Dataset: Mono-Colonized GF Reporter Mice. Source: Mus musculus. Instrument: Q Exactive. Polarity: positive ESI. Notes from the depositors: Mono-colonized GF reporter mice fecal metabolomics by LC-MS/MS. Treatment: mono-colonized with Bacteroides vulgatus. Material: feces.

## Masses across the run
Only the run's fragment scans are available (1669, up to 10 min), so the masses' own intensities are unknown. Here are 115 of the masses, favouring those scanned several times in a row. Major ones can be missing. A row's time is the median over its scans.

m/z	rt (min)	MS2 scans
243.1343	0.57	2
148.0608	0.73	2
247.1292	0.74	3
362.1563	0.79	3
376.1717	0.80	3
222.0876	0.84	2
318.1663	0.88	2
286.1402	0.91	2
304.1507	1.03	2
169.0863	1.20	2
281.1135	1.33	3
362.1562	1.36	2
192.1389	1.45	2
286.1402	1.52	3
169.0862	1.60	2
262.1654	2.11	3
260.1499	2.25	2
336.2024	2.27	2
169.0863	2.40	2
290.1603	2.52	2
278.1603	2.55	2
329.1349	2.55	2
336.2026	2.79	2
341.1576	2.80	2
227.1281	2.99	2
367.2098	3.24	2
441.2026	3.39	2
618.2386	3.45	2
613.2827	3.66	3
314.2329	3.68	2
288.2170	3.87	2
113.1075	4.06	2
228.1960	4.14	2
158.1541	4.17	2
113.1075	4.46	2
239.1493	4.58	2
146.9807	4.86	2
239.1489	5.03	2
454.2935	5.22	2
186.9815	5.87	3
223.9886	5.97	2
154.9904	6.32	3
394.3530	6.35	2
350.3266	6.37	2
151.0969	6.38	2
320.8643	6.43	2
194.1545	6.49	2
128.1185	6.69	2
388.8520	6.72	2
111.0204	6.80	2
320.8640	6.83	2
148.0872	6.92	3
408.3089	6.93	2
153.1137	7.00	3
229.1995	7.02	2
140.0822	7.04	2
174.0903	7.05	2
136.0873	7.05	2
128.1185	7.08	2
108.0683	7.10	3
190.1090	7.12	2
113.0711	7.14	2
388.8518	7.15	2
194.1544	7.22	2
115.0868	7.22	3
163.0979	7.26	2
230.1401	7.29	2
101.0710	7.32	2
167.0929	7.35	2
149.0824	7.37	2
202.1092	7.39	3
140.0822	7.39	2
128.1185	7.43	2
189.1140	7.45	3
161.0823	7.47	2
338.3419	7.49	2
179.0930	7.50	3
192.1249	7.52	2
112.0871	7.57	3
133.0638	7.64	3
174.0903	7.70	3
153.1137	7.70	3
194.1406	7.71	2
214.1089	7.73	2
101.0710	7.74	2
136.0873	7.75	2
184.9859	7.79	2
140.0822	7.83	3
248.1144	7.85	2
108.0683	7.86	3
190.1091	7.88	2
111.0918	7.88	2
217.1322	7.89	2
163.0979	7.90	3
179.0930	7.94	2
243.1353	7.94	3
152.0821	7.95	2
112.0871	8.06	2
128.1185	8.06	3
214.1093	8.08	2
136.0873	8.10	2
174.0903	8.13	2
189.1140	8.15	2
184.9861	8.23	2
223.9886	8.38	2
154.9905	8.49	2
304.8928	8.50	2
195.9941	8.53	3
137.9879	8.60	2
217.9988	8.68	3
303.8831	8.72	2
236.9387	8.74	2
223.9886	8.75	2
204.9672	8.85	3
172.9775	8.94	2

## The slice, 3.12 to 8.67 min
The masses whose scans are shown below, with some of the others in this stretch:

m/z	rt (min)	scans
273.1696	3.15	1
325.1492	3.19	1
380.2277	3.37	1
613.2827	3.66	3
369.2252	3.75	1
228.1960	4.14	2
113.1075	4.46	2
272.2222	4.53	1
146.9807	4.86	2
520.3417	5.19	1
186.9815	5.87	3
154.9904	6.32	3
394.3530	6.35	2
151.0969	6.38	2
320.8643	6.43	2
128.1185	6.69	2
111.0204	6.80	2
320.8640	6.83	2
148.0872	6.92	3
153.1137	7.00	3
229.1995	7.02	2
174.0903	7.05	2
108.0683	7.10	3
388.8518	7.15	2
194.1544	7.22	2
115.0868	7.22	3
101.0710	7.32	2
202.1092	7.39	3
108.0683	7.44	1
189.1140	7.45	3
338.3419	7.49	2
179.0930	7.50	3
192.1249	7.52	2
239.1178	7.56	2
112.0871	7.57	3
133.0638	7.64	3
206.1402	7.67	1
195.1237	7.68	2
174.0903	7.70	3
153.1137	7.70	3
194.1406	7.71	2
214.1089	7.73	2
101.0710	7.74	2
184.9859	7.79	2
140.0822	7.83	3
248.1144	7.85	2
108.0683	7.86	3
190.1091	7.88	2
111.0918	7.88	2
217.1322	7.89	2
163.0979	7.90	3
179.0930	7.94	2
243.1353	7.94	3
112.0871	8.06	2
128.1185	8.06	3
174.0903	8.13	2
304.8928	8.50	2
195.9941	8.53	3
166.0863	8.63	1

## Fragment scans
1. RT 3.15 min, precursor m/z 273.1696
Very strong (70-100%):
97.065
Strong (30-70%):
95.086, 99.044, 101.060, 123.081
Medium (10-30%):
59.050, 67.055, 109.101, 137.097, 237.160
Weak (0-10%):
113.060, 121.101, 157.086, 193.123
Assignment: Best ion formula, uncertain: C14H25O5+. (p = 0.79)

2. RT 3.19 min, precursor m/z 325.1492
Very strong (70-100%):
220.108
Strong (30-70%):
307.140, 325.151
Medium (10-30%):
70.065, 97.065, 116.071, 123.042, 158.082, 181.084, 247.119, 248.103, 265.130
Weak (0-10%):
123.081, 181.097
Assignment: Best ion formula, uncertain: C14H21N4O5+. This scan alone may not settle the call. (p = 0.71)

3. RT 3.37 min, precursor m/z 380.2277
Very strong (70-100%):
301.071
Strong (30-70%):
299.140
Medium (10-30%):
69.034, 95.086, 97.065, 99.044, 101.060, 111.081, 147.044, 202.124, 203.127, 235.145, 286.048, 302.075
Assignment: Best ion formula, uncertain: C17H34NO8+. This scan alone may not settle the call. Much of the strong signal is not assigned to this ion.

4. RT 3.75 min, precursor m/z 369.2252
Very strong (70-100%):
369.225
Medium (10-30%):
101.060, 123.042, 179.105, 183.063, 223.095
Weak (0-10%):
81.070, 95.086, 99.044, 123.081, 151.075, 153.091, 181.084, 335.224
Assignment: Assigned product ions: 179.105 C9H16NaO2+, 123.042 C5H8NaO2+. Best ion formula, uncertain: C18H34NaO6+. (p = 0.87).
Possible structures for C18H34O6 [M+Na]+ (probability):
0.36 Sorbitan monolaurate, CCCCCCCCCCCC(=O)OCC(O)C1OCC(O)C1O
0.64 other

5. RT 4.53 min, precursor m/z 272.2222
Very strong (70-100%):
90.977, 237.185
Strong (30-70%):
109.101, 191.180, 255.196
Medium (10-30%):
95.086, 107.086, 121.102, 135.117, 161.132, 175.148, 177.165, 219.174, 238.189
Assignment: C15H30NO3+; most likely C15H26O3 as [M+NH4]+. No structure assigned. (p = 0.94)

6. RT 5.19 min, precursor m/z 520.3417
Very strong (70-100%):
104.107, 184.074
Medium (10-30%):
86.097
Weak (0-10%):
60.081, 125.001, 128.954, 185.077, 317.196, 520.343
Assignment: LPC 18:2, C26H50NO7P, [M+H]+; lysophosphatidylcholine by its class-specific fragments.

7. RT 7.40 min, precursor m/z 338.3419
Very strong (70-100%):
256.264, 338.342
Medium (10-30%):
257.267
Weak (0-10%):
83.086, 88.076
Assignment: Likely N-cyclohexylhexadecanamide, CCCCCCCCCCCCCCCC(=O)NC1CCCCC1 or a close isomer (C22H43NO, [M+H]+). (p = 0.74) Class: Fatty Acyls.

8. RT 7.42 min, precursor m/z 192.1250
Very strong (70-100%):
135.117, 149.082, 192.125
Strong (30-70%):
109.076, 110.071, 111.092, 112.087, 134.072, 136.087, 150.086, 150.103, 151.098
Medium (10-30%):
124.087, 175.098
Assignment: Best ion formula, uncertain: C9H14N5+. (p = 0.88)

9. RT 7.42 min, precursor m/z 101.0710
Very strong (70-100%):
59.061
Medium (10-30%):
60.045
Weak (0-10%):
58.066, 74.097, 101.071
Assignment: Fragments: 60.045 C2H6NO+, 59.061 C2H7N2+, 58.066 C3H8N+. C4H9N2O+; most likely C4H8N2O as [M+H]+. No structure assigned. (p = 0.80)

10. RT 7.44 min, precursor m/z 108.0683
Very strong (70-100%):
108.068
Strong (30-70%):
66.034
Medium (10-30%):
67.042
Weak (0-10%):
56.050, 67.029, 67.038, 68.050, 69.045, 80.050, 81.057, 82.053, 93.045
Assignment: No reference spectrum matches. No confident formula. Neutral losses: HCN to 81.057. Low-mass fragments fit 93.045 C5H5N2+, 80.050 C5H6N+, 68.050 C4H6N+, 67.029 C3H3N2+, 66.034 C4H4N+.

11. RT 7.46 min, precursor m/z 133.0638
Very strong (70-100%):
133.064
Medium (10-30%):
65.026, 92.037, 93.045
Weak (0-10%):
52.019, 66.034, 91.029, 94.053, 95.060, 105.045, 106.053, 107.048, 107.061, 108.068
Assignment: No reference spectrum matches. No confident formula. Neutral losses: HCN to 106.053. Low-mass fragments fit 105.045 C6H5N2+, 93.045 C5H5N2+, 91.029 C5H3N2+, 66.034 C4H4N+.

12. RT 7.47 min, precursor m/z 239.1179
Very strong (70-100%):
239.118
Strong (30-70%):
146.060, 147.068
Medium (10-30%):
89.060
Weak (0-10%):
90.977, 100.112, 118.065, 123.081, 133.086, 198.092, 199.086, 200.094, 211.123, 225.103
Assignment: C15H15N2O+; most likely C15H14N2O as [M+H]+. No structure assigned. This scan alone may not settle the call. (p = 0.72)

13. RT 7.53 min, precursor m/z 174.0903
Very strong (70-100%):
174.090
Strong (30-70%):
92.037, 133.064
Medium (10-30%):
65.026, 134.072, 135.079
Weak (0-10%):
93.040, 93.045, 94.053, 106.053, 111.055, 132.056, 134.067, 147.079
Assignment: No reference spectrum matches. No confident formula. Neutral losses: HCN to 147.079.

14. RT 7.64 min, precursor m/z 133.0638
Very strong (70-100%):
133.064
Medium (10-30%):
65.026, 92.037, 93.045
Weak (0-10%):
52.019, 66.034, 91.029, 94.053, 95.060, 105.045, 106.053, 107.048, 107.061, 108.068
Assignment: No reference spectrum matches. No confident formula. Neutral losses: HCN to 106.053. Low-mass fragments fit 105.045 C6H5N2+, 93.045 C5H5N2+, 91.029 C5H3N2+, 66.034 C4H4N+.

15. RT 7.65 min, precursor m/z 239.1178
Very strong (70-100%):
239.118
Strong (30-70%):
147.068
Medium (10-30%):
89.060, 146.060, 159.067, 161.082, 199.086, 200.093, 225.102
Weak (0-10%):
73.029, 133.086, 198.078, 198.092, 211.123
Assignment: C15H15N2O+; most likely C15H14N2O as [M+H]+. No structure assigned. This scan alone may not settle the call. (p = 0.75)

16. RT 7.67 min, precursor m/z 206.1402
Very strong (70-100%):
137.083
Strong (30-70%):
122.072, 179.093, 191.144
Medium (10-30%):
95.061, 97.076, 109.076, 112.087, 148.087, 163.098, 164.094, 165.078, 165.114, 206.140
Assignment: Best ion formula, uncertain: C10H16N5+. (p = 0.68)

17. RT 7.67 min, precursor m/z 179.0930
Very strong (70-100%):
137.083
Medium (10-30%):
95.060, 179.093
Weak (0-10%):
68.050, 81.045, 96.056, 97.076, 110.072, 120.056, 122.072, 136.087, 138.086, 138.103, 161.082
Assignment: C8H11N4O+; most likely C8H10N4O as [M+H]+. No structure assigned. (p = 0.84)

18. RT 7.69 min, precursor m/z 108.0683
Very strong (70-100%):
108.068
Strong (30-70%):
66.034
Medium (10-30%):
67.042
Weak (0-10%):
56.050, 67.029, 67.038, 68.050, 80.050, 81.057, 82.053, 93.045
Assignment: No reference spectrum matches. No confident formula. Neutral losses: HCN to 81.057. Low-mass fragments fit 93.045 C5H5N2+, 80.050 C5H6N+, 68.050 C4H6N+, 67.029 C3H3N2+, 66.034 C4H4N+.

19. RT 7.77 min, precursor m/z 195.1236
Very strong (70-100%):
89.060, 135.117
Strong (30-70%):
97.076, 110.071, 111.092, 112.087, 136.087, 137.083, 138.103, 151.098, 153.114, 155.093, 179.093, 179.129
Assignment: Best ion formula, uncertain: C9H15N4O+. Another ion of the same compound would help confirm this. (p = 0.76)

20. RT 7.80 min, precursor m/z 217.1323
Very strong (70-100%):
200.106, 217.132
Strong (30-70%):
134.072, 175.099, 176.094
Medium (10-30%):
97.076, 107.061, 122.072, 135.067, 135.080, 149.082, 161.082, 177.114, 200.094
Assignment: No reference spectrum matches. No confident formula. Neutral losses: NH3 to 200.106. Low-mass fragments fit 107.061 C6H7N2+, 97.076 C5H9N2+.

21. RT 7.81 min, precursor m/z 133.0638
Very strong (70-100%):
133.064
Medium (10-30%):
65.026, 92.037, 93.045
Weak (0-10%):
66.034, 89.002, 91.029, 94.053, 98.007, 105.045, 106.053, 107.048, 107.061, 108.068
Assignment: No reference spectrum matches. No confident formula. Neutral losses: HCN to 106.053. Low-mass fragments fit 105.045 C6H5N2+, 93.045 C5H5N2+, 91.029 C5H3N2+, 66.034 C4H4N+.

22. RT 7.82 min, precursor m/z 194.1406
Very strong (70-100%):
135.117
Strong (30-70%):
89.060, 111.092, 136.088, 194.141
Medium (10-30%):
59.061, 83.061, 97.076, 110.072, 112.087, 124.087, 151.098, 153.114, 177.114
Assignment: Best ion formula, uncertain: C9H16N5+. This scan alone may not settle the call. (p = 0.80)

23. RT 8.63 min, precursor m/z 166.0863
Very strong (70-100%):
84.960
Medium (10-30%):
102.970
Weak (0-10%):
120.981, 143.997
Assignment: Composition C9H12NO2+; not identified further. Much of the strong signal is not assigned to this ion.

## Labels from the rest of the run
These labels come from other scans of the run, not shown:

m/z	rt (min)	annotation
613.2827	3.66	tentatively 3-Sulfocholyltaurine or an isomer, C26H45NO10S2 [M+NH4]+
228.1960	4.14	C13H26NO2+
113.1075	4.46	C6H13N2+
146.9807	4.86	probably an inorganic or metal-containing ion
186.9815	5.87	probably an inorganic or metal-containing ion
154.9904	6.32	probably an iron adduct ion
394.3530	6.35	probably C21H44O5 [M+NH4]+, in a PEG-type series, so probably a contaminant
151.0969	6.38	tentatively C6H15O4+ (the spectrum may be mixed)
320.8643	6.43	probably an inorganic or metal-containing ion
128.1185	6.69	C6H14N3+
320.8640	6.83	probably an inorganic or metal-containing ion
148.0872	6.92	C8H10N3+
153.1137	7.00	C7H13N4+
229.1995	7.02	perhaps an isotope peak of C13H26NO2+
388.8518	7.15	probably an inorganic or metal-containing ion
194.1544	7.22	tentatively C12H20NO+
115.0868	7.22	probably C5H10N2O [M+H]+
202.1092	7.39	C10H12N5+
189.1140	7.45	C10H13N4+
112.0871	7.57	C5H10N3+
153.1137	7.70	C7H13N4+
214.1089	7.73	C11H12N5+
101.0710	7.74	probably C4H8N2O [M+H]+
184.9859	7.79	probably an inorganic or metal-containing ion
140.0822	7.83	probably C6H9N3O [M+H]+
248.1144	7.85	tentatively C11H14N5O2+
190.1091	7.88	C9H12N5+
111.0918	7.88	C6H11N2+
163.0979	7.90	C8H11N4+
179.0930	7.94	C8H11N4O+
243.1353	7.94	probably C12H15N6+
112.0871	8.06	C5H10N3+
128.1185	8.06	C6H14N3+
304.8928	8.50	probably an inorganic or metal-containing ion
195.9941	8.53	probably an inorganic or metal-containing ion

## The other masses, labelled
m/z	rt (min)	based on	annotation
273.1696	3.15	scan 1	tentatively C14H25O5+
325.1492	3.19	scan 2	tentatively C14H21N4O5+
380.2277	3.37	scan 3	tentatively C17H34NO8+ (the spectrum may be mixed)
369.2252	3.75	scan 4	tentatively C18H34NaO6+
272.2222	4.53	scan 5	probably C15H26O3 [M+NH4]+
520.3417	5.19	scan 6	LPC 18:2, C26H50NO7P [M+H]+
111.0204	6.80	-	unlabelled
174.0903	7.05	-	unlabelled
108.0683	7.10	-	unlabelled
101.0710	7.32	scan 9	probably C4H8N2O [M+H]+
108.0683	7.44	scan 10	unlabelled
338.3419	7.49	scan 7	likely N-cyclohexylhexadecanamide or an isomer, C22H43NO [M+H]+, usually a lab contaminant
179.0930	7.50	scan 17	probably C8H10N4O [M+H]+
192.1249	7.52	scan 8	tentatively C9H14N5+
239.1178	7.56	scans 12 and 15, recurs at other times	probably C15H14N2O [M+H]+ (perhaps background, or a peak's tail)
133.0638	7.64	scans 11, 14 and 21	unlabelled
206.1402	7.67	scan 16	tentatively C10H16N5+
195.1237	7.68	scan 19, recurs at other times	tentatively C9H15N4O+ (perhaps background, or a peak's tail)
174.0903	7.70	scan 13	unlabelled
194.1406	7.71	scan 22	tentatively C9H16N5+
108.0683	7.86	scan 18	unlabelled
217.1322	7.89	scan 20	unlabelled
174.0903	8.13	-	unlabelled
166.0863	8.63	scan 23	probably C9H12NO2+ (the spectrum may be mixed)